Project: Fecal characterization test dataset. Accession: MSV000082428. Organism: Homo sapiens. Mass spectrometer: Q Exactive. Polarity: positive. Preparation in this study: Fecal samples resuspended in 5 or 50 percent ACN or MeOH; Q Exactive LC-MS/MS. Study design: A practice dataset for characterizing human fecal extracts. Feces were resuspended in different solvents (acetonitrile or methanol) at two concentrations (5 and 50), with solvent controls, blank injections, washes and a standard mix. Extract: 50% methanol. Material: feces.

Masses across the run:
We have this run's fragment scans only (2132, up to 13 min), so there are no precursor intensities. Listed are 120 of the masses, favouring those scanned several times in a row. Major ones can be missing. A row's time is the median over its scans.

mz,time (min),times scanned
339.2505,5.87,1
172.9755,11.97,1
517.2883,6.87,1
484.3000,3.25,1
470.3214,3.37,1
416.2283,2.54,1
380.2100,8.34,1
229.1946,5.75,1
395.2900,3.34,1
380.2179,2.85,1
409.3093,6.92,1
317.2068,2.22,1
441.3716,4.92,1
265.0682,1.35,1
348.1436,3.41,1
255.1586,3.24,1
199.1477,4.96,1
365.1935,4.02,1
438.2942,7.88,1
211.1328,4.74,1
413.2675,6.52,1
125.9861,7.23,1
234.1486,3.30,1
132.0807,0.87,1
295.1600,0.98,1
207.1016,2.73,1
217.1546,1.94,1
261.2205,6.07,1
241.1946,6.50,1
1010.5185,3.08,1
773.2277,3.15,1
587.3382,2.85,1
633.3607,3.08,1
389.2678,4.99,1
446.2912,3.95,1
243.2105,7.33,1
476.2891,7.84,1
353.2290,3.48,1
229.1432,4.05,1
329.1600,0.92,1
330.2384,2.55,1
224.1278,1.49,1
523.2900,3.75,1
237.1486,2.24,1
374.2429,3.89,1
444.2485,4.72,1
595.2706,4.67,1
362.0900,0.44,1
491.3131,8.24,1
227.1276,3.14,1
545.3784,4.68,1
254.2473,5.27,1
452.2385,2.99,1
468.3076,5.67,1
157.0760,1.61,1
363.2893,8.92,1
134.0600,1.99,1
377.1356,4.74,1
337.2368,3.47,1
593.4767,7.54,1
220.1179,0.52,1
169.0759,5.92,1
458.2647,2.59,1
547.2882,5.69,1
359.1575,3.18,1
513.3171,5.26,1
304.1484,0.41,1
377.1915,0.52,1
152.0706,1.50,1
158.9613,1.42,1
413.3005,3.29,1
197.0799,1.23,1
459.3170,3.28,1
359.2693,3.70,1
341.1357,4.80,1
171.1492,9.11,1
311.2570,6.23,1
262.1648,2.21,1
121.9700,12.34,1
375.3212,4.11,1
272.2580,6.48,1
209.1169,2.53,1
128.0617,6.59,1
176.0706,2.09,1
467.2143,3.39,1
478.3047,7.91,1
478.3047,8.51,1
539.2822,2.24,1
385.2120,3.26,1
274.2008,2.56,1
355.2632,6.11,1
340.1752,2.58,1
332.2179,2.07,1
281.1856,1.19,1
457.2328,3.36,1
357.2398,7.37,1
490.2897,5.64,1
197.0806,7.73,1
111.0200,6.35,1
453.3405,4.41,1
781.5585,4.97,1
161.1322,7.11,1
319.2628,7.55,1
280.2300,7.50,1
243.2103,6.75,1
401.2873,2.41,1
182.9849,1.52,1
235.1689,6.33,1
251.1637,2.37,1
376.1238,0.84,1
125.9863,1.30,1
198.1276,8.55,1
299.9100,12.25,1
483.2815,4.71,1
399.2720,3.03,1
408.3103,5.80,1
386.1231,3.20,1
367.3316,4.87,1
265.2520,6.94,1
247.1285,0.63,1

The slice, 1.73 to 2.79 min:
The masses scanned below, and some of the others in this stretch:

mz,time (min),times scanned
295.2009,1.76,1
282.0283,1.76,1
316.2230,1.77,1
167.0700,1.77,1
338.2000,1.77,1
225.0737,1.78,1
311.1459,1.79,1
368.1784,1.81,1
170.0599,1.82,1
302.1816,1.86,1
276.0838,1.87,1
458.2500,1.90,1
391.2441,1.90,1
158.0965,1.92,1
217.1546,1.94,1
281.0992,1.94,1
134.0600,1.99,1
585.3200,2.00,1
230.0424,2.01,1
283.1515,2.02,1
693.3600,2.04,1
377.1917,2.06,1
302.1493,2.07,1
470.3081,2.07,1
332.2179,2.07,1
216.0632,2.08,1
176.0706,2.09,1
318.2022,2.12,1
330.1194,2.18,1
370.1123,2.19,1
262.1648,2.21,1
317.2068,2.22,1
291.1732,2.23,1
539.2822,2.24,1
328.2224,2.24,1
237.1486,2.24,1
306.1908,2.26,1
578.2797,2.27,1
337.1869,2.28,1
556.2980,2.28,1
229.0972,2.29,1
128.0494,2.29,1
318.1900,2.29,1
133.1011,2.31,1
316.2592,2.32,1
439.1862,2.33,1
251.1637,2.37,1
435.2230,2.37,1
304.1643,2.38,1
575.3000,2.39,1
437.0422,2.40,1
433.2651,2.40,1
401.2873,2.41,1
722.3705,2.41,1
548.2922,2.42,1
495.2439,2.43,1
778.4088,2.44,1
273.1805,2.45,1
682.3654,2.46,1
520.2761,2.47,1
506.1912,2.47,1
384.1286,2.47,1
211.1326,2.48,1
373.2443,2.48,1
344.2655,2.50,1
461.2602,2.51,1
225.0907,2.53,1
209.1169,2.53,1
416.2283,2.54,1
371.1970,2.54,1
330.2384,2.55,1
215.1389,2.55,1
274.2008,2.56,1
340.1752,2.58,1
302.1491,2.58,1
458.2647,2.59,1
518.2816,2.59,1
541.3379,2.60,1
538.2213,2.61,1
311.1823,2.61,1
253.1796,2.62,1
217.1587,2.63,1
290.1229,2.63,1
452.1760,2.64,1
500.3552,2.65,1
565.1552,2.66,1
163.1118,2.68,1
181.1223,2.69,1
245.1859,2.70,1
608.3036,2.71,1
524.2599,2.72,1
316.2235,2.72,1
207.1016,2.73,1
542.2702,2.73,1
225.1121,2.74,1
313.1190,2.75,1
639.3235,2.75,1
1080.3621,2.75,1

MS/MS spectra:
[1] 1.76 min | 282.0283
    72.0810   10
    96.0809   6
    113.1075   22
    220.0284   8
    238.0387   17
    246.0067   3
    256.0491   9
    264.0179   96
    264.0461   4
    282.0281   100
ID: Reads as metal adduct ion.

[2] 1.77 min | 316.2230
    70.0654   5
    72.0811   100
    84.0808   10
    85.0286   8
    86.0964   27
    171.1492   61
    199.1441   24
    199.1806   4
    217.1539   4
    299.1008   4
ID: Likely CC(C)C(N)C(=O)NC(C(=O)NC(C(=O)O)C(C)C)C(C)C or a close isomer (C15H29N3O4, [M+H]+). Likely class: Polypeptides.
Fragment ions:
  m/z 199.1441 C10H19N2O2+
  m/z 171.1492 C9H19N2O+
  m/z 86.0964 C5H12N+
  m/z 85.0286 C4H5O2+
  m/z 84.0808 C5H10N+
  m/z 72.0811 C4H10N+
  m/z 70.0654 C4H8N+

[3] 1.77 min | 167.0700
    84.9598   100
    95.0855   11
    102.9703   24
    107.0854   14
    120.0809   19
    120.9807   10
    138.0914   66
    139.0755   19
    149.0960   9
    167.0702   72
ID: Neutral losses: CO to 139.0755. Fragments with one fitting formula: 107.0854 C8H11+, 95.0855 C7H11+.

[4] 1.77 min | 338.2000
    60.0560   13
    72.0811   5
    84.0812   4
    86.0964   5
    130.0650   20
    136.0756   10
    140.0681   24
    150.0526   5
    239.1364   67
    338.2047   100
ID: Fragments with one fitting formula: 136.0756 C8H10NO+, 130.0650 C9H8N+, 86.0964 C5H12N+, 84.0812 C5H10N+, 72.0811 C4H10N+. Commonly read as 136.0756 (tyrosine immonium), 130.0650 (indole methylene), though other structures fit.

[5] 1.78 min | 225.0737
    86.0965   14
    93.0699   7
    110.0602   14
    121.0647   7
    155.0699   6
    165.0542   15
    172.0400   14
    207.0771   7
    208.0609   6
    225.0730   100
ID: Fragments with one fitting formula: 121.0647 C8H9O+, 93.0699 C7H9+.

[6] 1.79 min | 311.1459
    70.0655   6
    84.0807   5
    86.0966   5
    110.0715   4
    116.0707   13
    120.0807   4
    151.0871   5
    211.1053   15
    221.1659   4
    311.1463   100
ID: Fragments with one fitting formula: 120.0807 C8H10N+, 116.0707 C5H10NO2+, 86.0966 C5H12N+, 84.0807 C5H10N+, 70.0655 C4H8N+. Commonly read as 120.0807 (phenylalanine immonium), 86.0966 (leucine or isoleucine immonium), 84.0807 (lysine or pipecolate immonium), though other structures fit.

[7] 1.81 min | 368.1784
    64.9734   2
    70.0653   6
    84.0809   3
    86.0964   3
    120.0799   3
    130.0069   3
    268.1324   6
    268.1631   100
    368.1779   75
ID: C15H27N3NaO6+; most likely C15H27N3O6 as [M+Na]+. No structure assigned.
Fragment ions:
  m/z 368.1779 precursor
  m/z 268.1631 C11H23N3NaO3+
  m/z 70.0653 C4H8N+

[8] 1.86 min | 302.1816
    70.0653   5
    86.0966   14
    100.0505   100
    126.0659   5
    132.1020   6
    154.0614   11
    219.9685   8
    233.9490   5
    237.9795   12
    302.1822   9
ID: Best ion formula, uncertain: C12H24N5O4+.
Fragment ions:
  m/z 302.1822 precursor
  m/z 154.0614 C6H8N3O2+
  m/z 132.1020 C6H14NO2+
  m/z 126.0659 C5H8N3O+
  m/z 100.0505 C3H6N3O+
  m/z 86.0966 C5H12N+
  m/z 70.0653 C4H8N+

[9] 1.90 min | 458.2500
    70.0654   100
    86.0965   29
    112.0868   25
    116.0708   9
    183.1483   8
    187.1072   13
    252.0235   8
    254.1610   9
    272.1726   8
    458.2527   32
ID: Fragments with one fitting formula: 116.0708 C5H10NO2+, 112.0868 C5H10N3+, 86.0965 C5H12N+, 70.0654 C4H8N+. Commonly read as 86.0965 (leucine or isoleucine immonium), 70.0654 (proline immonium), though other structures fit.

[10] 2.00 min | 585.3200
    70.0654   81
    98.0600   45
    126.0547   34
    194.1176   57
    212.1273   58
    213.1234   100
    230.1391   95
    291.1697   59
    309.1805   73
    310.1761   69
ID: Fragments with one fitting formula: 126.0547 C6H8NO2+, 98.0600 C5H8NO+, 70.0654 C4H8N+. Commonly read as 70.0654 (proline immonium), though other structures fit.

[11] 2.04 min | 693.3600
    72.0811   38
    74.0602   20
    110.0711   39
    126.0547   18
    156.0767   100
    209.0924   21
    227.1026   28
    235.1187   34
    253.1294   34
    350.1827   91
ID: C31H49N8O10+; most likely C31H48N8O10 as [M+H]+. No structure assigned.
Ranked candidates for C31H48N8O10 [M+H]+:
  CC(=O)NC(C(=O)NC(C(=O)NC(C(=O)N1CCCC1C(=O)N1CCCC1C(=O)NC(Cc1cnc[nH]1)C(=O)O)C(C)C)C(C)O)C(C)O (in silico) (19%)
  something else (81%)
Fragment ions:
  m/z 350.1827 C16H24N5O4+
  m/z 253.1294 C11H17N4O3+
  m/z 235.1187 C11H15N4O2+
  m/z 227.1026 C10H15N2O4+
  m/z 209.0924 C10H13N2O3+
  m/z 156.0767 C6H10N3O2+
  m/z 126.0547 C6H8NO2+
  m/z 110.0711 C5H8N3+
  m/z 74.0602 C3H8NO+
  m/z 72.0811 C4H10N+

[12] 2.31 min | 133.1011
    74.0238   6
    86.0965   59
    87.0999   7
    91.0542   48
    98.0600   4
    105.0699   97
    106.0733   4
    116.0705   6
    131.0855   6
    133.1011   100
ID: Neutral losses: C2H4 to 105.0699, C3H6 to 91.0542. Fragments with one fitting formula: 131.0855 C10H11+, 105.0699 C8H9+, 91.0542 C7H7+. Commonly read as 91.0542 (benzyl or tropylium), though other structures fit.

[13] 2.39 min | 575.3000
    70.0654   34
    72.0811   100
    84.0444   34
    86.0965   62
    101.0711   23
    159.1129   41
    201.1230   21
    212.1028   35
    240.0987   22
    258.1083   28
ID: C24H43N6O10+; most likely C24H42N6O10 as [M+H]+. No structure assigned. Likely class: Carboxylic acids and derivatives.
Fragment ions:
  m/z 258.1083 C10H16N3O5+
  m/z 240.0987 C10H14N3O4+
  m/z 212.1028 C9H14N3O3+
  m/z 201.1230 C9H17N2O3+
  m/z 159.1129 C7H15N2O2+
  m/z 101.0711 C4H9N2O+
  m/z 86.0965 C5H12N+
  m/z 84.0444 C4H6NO+
  m/z 72.0811 C4H10N+
  m/z 70.0654 C4H8N+

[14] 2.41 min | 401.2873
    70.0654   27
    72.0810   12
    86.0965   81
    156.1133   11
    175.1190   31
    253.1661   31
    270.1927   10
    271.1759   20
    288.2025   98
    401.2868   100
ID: Tentatively Ile-Arg-Leu, CCC(C)C(N)C(=O)NC(CCCN=C(N)N)C(=O)NC(CC(C)C)C(=O)O or a related isomer (C18H36N6O4, [M+H]+). Likely class: Polypeptides.
Fragment ions:
  m/z 401.2868 precursor
  m/z 288.2025 C12H26N5O3+
  m/z 271.1759 C12H23N4O3+
  m/z 270.1927 C12H24N5O2+
  m/z 253.1661 C12H21N4O2+
  m/z 175.1190 C6H15N4O2+
  m/z 156.1133 C7H14N3O+
  m/z 86.0965 C5H12N+
  m/z 72.0810 C4H10N+
  m/z 70.0654 C4H8N+

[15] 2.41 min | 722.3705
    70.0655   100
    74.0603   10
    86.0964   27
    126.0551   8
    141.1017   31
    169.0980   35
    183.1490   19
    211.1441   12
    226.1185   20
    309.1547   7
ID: C33H52N7O11+; most likely C33H51N7O11 as [M+H]+. No structure assigned. Likely class: Polypeptides.
Ranked candidates for C33H51N7O11 [M+H]+:
  CC(C)CC(N)C(=O)N1CCCC1C(=O)NC(C)C(=O)NCC(=O)NC(C(=O)NC(C(=O)NC(Cc1ccc(O)cc1)C(=O)O)C(C)O)C(C)O (in silico) (16%)
  something else (84%)
Fragment ions:
  m/z 226.1185 C10H16N3O3+
  m/z 211.1441 C11H19N2O2+
  m/z 183.1490 C10H19N2O+
  m/z 169.0980 C8H13N2O2+
  m/z 141.1017 C7H13N2O+
  m/z 126.0551 C6H8NO2+
  m/z 86.0964 C5H12N+
  m/z 74.0603 C3H8NO+
  m/z 70.0655 C4H8N+

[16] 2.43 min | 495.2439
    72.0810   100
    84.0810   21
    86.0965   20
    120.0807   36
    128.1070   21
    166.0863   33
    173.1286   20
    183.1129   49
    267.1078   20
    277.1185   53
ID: C23H35N4O8+; most likely C23H34N4O8 as [M+H]+. No structure assigned.
Ranked candidates for C23H34N4O8 [M+H]+:
  CC(C)C(N)C(=O)NC(C(=O)NC(CCC(=O)O)C(=O)NC(Cc1ccccc1)C(=O)O)C(C)O (in silico) (19%)
  something else (81%)
Fragment ions:
  m/z 277.1185 C14H17N2O4+
  m/z 183.1129 C9H15N2O2+
  m/z 173.1286 C8H17N2O2+
  m/z 166.0863 C9H12NO2+
  m/z 128.1070 C7H14NO+
  m/z 120.0807 C8H10N+
  m/z 86.0965 C5H12N+
  m/z 84.0810 C5H10N+
  m/z 72.0810 C4H10N+

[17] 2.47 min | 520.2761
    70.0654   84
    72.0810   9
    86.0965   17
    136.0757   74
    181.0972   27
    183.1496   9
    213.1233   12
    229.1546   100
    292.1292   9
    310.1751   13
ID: C25H38N5O7+; most likely C25H37N5O7 as [M+H]+. No structure assigned.
Fragment ions:
  m/z 310.1751 C15H24N3O4+
  m/z 292.1292 C14H18N3O4+
  m/z 229.1546 C11H21N2O3+
  m/z 213.1233 C10H17N2O3+
  m/z 183.1496 C10H19N2O+
  m/z 181.0972 C9H13N2O2+
  m/z 136.0757 C8H10NO+
  m/z 86.0965 C5H12N+
  m/z 72.0810 C4H10N+
  m/z 70.0654 C4H8N+

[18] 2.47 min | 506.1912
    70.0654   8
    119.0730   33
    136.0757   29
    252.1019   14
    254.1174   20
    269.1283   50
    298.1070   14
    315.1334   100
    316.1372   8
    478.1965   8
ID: C27H28N3O7+; most likely C27H27N3O7 as [M+H]+. No structure assigned. Likely class: Carboxylic acids and derivatives.
Ranked candidates for C27H27N3O7 [M+H]+:
  NC1Cc2ccc(O)c(c2)Oc2ccc(cc2)CC(C(=O)O)NC(=O)C(Cc2ccc(O)cc2)NC1=O (in silico) (14%)
  NC1Cc2ccc(cc2)Oc2cc(ccc2O)CC(C(=O)O)N=C(O)C(Cc2ccc(O)cc2)N=C1O (in silico) (3%)
  something else (83%)
Fragment ions:
  m/z 478.1965 C26H28N3O6+
  m/z 315.1334 C17H19N2O4+
  m/z 298.1070 C17H16NO4+
  m/z 269.1283 C16H17N2O2+
  m/z 254.1174 C16H16NO2+
  m/z 252.1019 C16H14NO2+
  m/z 136.0757 C8H10NO+
  m/z 119.0730 C8H9N+•
  m/z 70.0654 C4H8N+

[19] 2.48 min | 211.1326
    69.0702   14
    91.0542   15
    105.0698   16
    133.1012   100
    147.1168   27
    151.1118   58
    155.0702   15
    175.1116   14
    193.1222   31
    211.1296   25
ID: Jasmonic acid, C12H18O3, [M+H]+, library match (level 2). SMILES CCC=CCC1C(=O)CCC1CC(=O)O. Compound class: Lipids and lipid-like molecules / Fatty Acyls.
Fragment ions:
  m/z 193.1222 C12H17O2+
  m/z 175.1116 C12H15O+
  m/z 155.0702 C8H11O3+ (*CC1C(=O)CCC1CC(=O)O)
  m/z 151.1118 C10H15O+ (*C1CCC(=O)C1CC=CCC)
  m/z 147.1168 C11H15+
  m/z 133.1012 C10H13+
  m/z 105.0698 C8H9+
  m/z 91.0542 C7H7+
  m/z 69.0702 C5H9+ (*CC=CCC)

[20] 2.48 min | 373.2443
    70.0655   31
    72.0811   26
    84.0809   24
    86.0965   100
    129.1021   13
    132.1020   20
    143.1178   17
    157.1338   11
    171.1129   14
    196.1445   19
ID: C17H33N4O5+; most likely C17H32N4O5 as [M+H]+. No structure assigned.
Fragment ions:
  m/z 196.1445 C10H18N3O+
  m/z 171.1129 C8H15N2O2+
  m/z 157.1338 C8H17N2O+
  m/z 143.1178 C7H15N2O+
  m/z 132.1020 C6H14NO2+
  m/z 129.1021 C6H13N2O+
  m/z 86.0965 C5H12N+
  m/z 84.0809 C5H10N+
  m/z 72.0811 C4H10N+
  m/z 70.0655 C4H8N+

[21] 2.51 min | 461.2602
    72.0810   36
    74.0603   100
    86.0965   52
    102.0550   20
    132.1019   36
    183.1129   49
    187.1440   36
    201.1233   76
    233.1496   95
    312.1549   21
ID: C20H37N4O8+; most likely C20H36N4O8 as [M+H]+. No structure assigned.
Ranked candidates for C20H36N4O8 [M+H]+:
  CC(C)CC(NC(=O)C(NC(=O)C(NC(=O)C(N)CCC(=O)O)C(C)C)C(C)O)C(=O)O (in silico) (8%)
  CCC(C)C(NC(=O)C(NC(=O)C(NC(=O)C(N)CCC(=O)O)C(C)C)C(C)O)C(=O)O (in silico) (3%)
  something else (89%)
Fragment ions:
  m/z 312.1549 C14H22N3O5+
  m/z 233.1496 C10H21N2O4+
  m/z 201.1233 C9H17N2O3+
  m/z 187.1440 C9H19N2O2+
  m/z 183.1129 C9H15N2O2+
  m/z 132.1019 C6H14NO2+
  m/z 102.0550 C4H8NO2+
  m/z 86.0965 C5H12N+
  m/z 74.0603 C3H8NO+
  m/z 72.0810 C4H10N+

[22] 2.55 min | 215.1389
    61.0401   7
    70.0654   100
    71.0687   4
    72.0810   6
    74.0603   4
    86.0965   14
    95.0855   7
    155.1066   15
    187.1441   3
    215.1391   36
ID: Composition C10H19N2O3+; not identified further. Likely class: Carboxylic acids and derivatives.
Fragment ions:
  m/z 215.1391 precursor
  m/z 155.1066 C9H15O2+
  m/z 95.0855 C7H11+
  m/z 86.0965 C5H12N+
  m/z 72.0810 C4H10N+
  m/z 70.0654 C4H8N+

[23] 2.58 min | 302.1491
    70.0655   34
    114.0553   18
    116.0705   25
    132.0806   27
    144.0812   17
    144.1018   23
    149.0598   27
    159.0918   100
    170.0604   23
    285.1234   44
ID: Likely trp-pro, NC(Cc1c[nH]c2ccccc12)C(=O)N1CCCC1C(=O)O or a close isomer (C16H19N3O3, [M+H]+). Likely class: Carboxylic acids and derivatives.
Fragment ions:
  m/z 285.1234 C16H17N2O3+
  m/z 170.0604 C11H8NO+
  m/z 159.0918 C10H11N2+
  m/z 149.0598 C9H9O2+
  m/z 144.1018 C7H14NO2+
  m/z 144.0812 C10H10N+
  m/z 132.0806 C9H10N+
  m/z 116.0705 C5H10NO2+
  m/z 114.0553 C5H8NO2+
  m/z 70.0655 C4H8N+

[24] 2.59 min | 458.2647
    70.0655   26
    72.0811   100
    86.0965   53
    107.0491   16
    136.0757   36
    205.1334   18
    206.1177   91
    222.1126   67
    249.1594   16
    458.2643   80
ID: C25H36N3O5+; most likely C25H35N3O5 as [M+H]+. No structure assigned. Likely class: Phenols.
Ranked candidates for C25H35N3O5 [M+H]+:
  NCCCCN(CCCNC(=O)CCc1ccc(O)cc1)C(=O)CCc1ccc(O)c(O)c1 (in silico) (10%)
  NCCCCN(CCCNC(=O)CCc1ccc(O)c(O)c1)C(=O)CCc1ccc(O)cc1 (in silico) (6%)
  something else (84%)
Fragment ions:
  m/z 458.2643 precursor
  m/z 249.1594 C14H21N2O2+
  m/z 222.1126 C12H16NO3+
  m/z 206.1177 C12H16NO2+
  m/z 205.1334 C12H17N2O+
  m/z 136.0757 C8H10NO+
  m/z 107.0491 C7H7O+
  m/z 86.0965 C5H12N+
  m/z 72.0811 C4H10N+
  m/z 70.0655 C4H8N+

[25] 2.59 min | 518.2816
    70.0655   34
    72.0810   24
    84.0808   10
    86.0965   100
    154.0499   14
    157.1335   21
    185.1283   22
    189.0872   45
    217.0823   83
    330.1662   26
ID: C22H40N5O9+; most likely C22H39N5O9 as [M+H]+. No structure assigned. Likely class: Carboxylic acids and derivatives.
Fragment ions:
  m/z 330.1662 C14H24N3O6+
  m/z 217.0823 C8H13N2O5+
  m/z 189.0872 C7H13N2O4+
  m/z 185.1283 C9H17N2O2+
  m/z 157.1335 C8H17N2O+
  m/z 154.0499 C7H8NO3+
  m/z 86.0965 C5H12N+
  m/z 84.0808 C5H10N+
  m/z 72.0810 C4H10N+
  m/z 70.0655 C4H8N+

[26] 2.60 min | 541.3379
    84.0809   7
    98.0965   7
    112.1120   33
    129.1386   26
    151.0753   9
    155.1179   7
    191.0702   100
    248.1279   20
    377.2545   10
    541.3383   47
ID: C30H45N4O5+; most likely C30H44N4O5 as [M+H]+. No structure assigned.
Fragment ions:
  m/z 541.3383 precursor
  m/z 377.2545 C20H33N4O3+
  m/z 248.1279 C14H18NO3+
  m/z 191.0702 C11H11O3+
  m/z 155.1179 C8H15N2O+
  m/z 151.0753 C9H11O2+
  m/z 129.1386 C7H17N2+
  m/z 112.1120 C7H14N+
  m/z 98.0965 C6H12N+
  m/z 84.0809 C5H10N+

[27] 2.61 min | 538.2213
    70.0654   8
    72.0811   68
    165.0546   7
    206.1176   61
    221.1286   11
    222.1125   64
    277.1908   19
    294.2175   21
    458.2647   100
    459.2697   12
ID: C25H36N3O8S+; most likely C25H35N3O8S as [M+H]+. No structure assigned.
Fragment ions:
  m/z 458.2647 C25H36N3O5+
  m/z 294.2175 C16H28N3O2+
  m/z 277.1908 C16H25N2O2+
  m/z 222.1125 C12H16NO3+
  m/z 221.1286 C12H17N2O2+
  m/z 206.1176 C12H16NO2+
  m/z 165.0546 C9H9O3+
  m/z 72.0811 C4H10N+
  m/z 70.0654 C4H8N+

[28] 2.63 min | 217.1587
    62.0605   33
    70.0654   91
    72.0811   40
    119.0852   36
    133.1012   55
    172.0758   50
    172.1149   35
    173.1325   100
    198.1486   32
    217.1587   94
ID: Fragments with one fitting formula: 173.1325 C13H17+, 133.1012 C10H13+, 119.0852 C9H11+.

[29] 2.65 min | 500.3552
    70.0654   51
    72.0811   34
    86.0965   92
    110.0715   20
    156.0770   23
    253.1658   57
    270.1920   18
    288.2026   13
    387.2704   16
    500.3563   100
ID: C23H46N7O5+; most likely C23H45N7O5 as [M+H]+. No structure assigned.
Fragment ions:
  m/z 500.3563 precursor
  m/z 387.2704 C17H35N6O4+
  m/z 288.2026 C12H26N5O3+
  m/z 270.1920 C12H24N5O2+
  m/z 253.1658 C12H21N4O2+
  m/z 156.0770 C6H10N3O2+
  m/z 110.0715 C5H8N3+
  m/z 86.0965 C5H12N+
  m/z 72.0811 C4H10N+
  m/z 70.0654 C4H8N+

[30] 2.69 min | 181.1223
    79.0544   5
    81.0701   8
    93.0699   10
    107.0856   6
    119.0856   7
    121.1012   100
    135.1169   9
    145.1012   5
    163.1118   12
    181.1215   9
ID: Composition C11H17O2+; not identified further. May be an in-source fragment.
Fragment ions:
  m/z 181.1215 precursor
  m/z 163.1118 C11H15O+
  m/z 145.1012 C11H13+
  m/z 135.1169 C10H15+
  m/z 121.1012 C9H13+
  m/z 119.0856 C9H11+
  m/z 107.0856 C8H11+
  m/z 93.0699 C7H9+
  m/z 81.0701 C6H9+
  m/z 79.0544 C6H7+

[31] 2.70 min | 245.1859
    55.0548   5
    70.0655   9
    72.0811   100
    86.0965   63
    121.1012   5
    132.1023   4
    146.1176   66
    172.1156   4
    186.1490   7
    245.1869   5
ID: Composition C12H25N2O3+; not identified further. Likely class: Carboxylic acids and derivatives.
Fragment ions:
  m/z 245.1869 precursor
  m/z 186.1490 C10H20NO2+
  m/z 146.1176 C7H16NO2+
  m/z 121.1012 C9H13+
  m/z 86.0965 C5H12N+
  m/z 72.0811 C4H10N+
  m/z 70.0655 C4H8N+
  m/z 55.0548 C4H7+

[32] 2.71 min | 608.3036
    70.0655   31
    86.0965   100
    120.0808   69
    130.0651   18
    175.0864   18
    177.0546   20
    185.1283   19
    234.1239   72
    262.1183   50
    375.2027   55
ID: C27H42N7O9+; most likely C27H41N7O9 as [M+H]+. No structure assigned. Likely class: Polypeptides.
Fragment ions:
  m/z 262.1183 C13H16N3O3+
  m/z 234.1239 C12H16N3O2+
  m/z 185.1283 C9H17N2O2+
  m/z 177.0546 C10H9O3+
  m/z 175.0864 C10H11N2O+
  m/z 130.0651 C9H8N+
  m/z 120.0808 C8H10N+
  m/z 86.0965 C5H12N+
  m/z 70.0655 C4H8N+

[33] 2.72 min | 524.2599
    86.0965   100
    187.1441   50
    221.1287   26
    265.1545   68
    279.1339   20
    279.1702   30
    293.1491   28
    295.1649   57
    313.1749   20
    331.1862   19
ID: Composition C25H38N3O9+; not identified further. This ion alone may not settle the call.
Fragment ions:
  m/z 331.1862 C15H27N2O6+
  m/z 313.1749 C15H25N2O5+
  m/z 295.1649 C15H23N2O4+
  m/z 293.1491 C15H21N2O4+
  m/z 279.1702 C15H23N2O3+
  m/z 279.1339 C14H19N2O4+
  m/z 265.1545 C14H21N2O3+
  m/z 221.1287 C12H17N2O2+
  m/z 187.1441 C9H19N2O2+
  m/z 86.0965 C5H12N+

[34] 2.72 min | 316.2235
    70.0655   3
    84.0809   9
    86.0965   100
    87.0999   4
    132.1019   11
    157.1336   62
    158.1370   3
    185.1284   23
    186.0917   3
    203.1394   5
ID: C15H30N3O4+; most likely C15H29N3O4 as [M+H]+. No structure assigned.
Ranked candidates for C15H29N3O4 [M+H]+:
  Ala-Ile-Ile, CCC(C)C(NC(=O)C(NC(=O)C(C)N)C(C)CC)C(=O)O (8%)
  Ala-Ile-Leu, CCC(C)C(NC(=O)C(C)N)C(=O)NC(CC(C)C)C(=O)O (6%)
  Ala-Leu-Ile, CCC(C)C(NC(=O)C(CC(C)C)NC(=O)C(C)N)C(=O)O (5%)
  Ala-Leu-Leu, CC(C)CC(NC(=O)C(CC(C)C)NC(=O)C(C)N)C(=O)O (3%)
  something else (78%)
Fragment ions:
  m/z 203.1394 C9H19N2O3+
  m/z 185.1284 C9H17N2O2+
  m/z 157.1336 C8H17N2O+
  m/z 132.1019 C6H14NO2+
  m/z 86.0965 C5H12N+
  m/z 84.0809 C5H10N+

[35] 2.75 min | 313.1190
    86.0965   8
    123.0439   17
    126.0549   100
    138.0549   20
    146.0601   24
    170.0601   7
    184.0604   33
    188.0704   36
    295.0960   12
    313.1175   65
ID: C17H17N2O4+; most likely C17H16N2O4 as [M+H]+. No structure assigned.
Ranked candidates for C17H16N2O4 [M+H]+:
  Calipyridone C, Cc1cc(O)cc(=O)n1C(Cc1c[nH]c2ccccc12)C(=O)O (50%)
  2-(2,6-dihydroxyanilino)-3-(1H-indol-3-yl)propanoic acid, O=C(O)C(Cc1c[nH]c2ccccc12)Nc1c(O)cccc1O (3%)
  something else (47%)
Fragment ions:
  m/z 313.1175 precursor
  m/z 188.0704 C11H10NO2+
  m/z 184.0604 C8H10NO4+
  m/z 170.0601 C11H8NO+
  m/z 146.0601 C9H8NO+
  m/z 138.0549 C7H8NO2+
  m/z 126.0549 C6H8NO2+
  m/z 123.0439 C7H7O2+

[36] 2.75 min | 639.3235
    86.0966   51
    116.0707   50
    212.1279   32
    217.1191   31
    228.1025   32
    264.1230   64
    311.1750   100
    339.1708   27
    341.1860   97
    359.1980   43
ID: C30H47N4O11+; most likely C30H46N4O11 as [M+H]+. No structure assigned.
Ranked candidates for C30H46N4O11 [M+H]+:
  CC(C)CC(NC(=O)C(Cc1ccccc1)NCC(=O)C(O)C(O)C(O)CO)C(=O)NC(C(=O)N1CCCC1C(=O)O)C(C)O (in silico) (11%)
  something else (89%)
Fragment ions:
  m/z 359.1980 C20H27N2O4+
  m/z 341.1860 C20H25N2O3+
  m/z 339.1708 C20H23N2O3+
  m/z 311.1750 C19H23N2O2+
  m/z 264.1230 C14H18NO4+
  m/z 228.1025 C14H14NO2+
  m/z 217.1191 C9H17N2O4+
  m/z 212.1279 C11H18NO3+
  m/z 116.0707 C5H10NO2+
  m/z 86.0966 C5H12N+

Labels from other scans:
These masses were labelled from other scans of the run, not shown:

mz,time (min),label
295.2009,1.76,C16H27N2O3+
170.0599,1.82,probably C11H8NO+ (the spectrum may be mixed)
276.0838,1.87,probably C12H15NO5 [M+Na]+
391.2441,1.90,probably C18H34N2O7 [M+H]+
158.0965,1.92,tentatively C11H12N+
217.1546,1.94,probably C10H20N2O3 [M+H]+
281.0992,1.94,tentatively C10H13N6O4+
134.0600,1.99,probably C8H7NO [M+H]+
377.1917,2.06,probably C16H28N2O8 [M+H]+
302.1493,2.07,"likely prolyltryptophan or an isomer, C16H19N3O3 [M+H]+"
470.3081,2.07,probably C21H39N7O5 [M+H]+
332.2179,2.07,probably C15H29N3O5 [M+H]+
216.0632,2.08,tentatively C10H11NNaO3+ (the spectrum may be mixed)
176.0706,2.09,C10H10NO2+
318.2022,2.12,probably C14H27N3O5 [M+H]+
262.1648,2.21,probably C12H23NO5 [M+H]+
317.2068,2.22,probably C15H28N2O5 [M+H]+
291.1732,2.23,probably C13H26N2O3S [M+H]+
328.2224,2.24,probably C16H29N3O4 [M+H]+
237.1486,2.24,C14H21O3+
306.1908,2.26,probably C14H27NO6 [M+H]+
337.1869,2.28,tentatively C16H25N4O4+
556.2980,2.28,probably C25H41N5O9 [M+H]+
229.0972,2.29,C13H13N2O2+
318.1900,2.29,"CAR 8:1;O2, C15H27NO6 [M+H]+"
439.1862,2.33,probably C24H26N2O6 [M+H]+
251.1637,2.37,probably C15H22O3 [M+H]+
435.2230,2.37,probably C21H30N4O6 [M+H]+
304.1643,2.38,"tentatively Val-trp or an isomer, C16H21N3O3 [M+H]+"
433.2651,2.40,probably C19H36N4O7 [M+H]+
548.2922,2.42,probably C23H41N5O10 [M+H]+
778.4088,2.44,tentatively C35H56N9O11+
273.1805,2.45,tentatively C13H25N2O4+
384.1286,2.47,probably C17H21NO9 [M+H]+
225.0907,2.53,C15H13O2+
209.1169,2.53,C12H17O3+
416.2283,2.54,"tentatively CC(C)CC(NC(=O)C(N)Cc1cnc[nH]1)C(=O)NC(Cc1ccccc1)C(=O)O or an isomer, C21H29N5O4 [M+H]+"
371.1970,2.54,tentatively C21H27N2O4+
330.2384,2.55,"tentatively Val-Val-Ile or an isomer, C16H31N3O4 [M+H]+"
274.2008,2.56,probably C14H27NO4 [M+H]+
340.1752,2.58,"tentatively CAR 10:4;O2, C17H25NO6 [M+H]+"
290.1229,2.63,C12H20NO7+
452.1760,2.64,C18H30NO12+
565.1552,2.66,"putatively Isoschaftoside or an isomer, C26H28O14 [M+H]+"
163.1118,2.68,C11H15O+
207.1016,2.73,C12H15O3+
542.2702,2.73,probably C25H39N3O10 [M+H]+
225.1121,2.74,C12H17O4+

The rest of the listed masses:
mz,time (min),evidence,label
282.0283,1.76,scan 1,probably a metal adduct ion
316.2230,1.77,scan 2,"likely CC(C)C(N)C(=O)NC(C(=O)NC(C(=O)O)C(C)C)C(C)C or an isomer, C15H29N3O4 [M+H]+"
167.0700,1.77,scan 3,unknown
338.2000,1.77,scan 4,unknown
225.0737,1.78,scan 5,unknown
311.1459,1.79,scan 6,unknown
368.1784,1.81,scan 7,probably C15H27N3O6 [M+Na]+
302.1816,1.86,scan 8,tentatively C12H24N5O4+
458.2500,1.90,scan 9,unknown
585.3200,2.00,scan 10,unknown
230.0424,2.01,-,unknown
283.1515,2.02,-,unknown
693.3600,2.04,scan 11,probably C31H48N8O10 [M+H]+
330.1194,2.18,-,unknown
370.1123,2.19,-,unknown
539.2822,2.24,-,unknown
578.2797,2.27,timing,probably [M+Na]+ of the molecule that gives 556.2980 (C25H41N5O9)
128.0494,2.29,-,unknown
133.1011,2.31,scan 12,unknown
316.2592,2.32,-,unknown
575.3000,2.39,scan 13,probably C24H42N6O10 [M+H]+
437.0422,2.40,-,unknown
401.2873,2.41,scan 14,"tentatively Ile-Arg-Leu or an isomer, C18H36N6O4 [M+H]+"
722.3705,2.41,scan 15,probably C33H51N7O11 [M+H]+
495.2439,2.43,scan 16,probably C23H34N4O8 [M+H]+
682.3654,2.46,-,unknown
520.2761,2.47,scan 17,probably C25H37N5O7 [M+H]+
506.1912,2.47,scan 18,probably C27H27N3O7 [M+H]+
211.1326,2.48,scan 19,"putatively Jasmonic acid, C12H18O3 [M+H]+"
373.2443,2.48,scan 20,probably C17H32N4O5 [M+H]+
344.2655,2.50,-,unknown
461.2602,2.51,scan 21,probably C20H36N4O8 [M+H]+
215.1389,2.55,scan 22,C10H19N2O3+
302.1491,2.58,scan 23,"likely trp-pro or an isomer, C16H19N3O3 [M+H]+"
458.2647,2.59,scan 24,probably C25H35N3O5 [M+H]+
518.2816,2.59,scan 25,probably C22H39N5O9 [M+H]+
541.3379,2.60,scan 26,probably C30H44N4O5 [M+H]+
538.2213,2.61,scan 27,probably C25H35N3O8S [M+H]+
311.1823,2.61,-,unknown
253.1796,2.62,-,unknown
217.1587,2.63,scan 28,unknown
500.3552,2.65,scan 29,probably C23H45N7O5 [M+H]+
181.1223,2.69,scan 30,C11H17O2+
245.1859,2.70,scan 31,C12H25N2O3+
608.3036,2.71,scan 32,probably C27H41N7O9 [M+H]+
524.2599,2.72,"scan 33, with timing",probably [M+H-H2O]+ of the molecule that gives 542.2702 (C25H39N3O10)
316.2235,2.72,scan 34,probably C15H29N3O4 [M+H]+
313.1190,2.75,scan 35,probably C17H16N2O4 [M+H]+
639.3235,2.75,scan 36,probably C30H46N4O11 [M+H]+
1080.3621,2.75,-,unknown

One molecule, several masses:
- At 2.28 min, 2 masses probably come from one molecule, C25H41N5O9: 556.2980 [M+H]+ and 578.2797 [M+Na]+.
- At 2.73 min, 2 masses probably come from one molecule, C25H39N3O10: 542.2702 [M+H]+ and 524.2599 [M+H-H2O]+.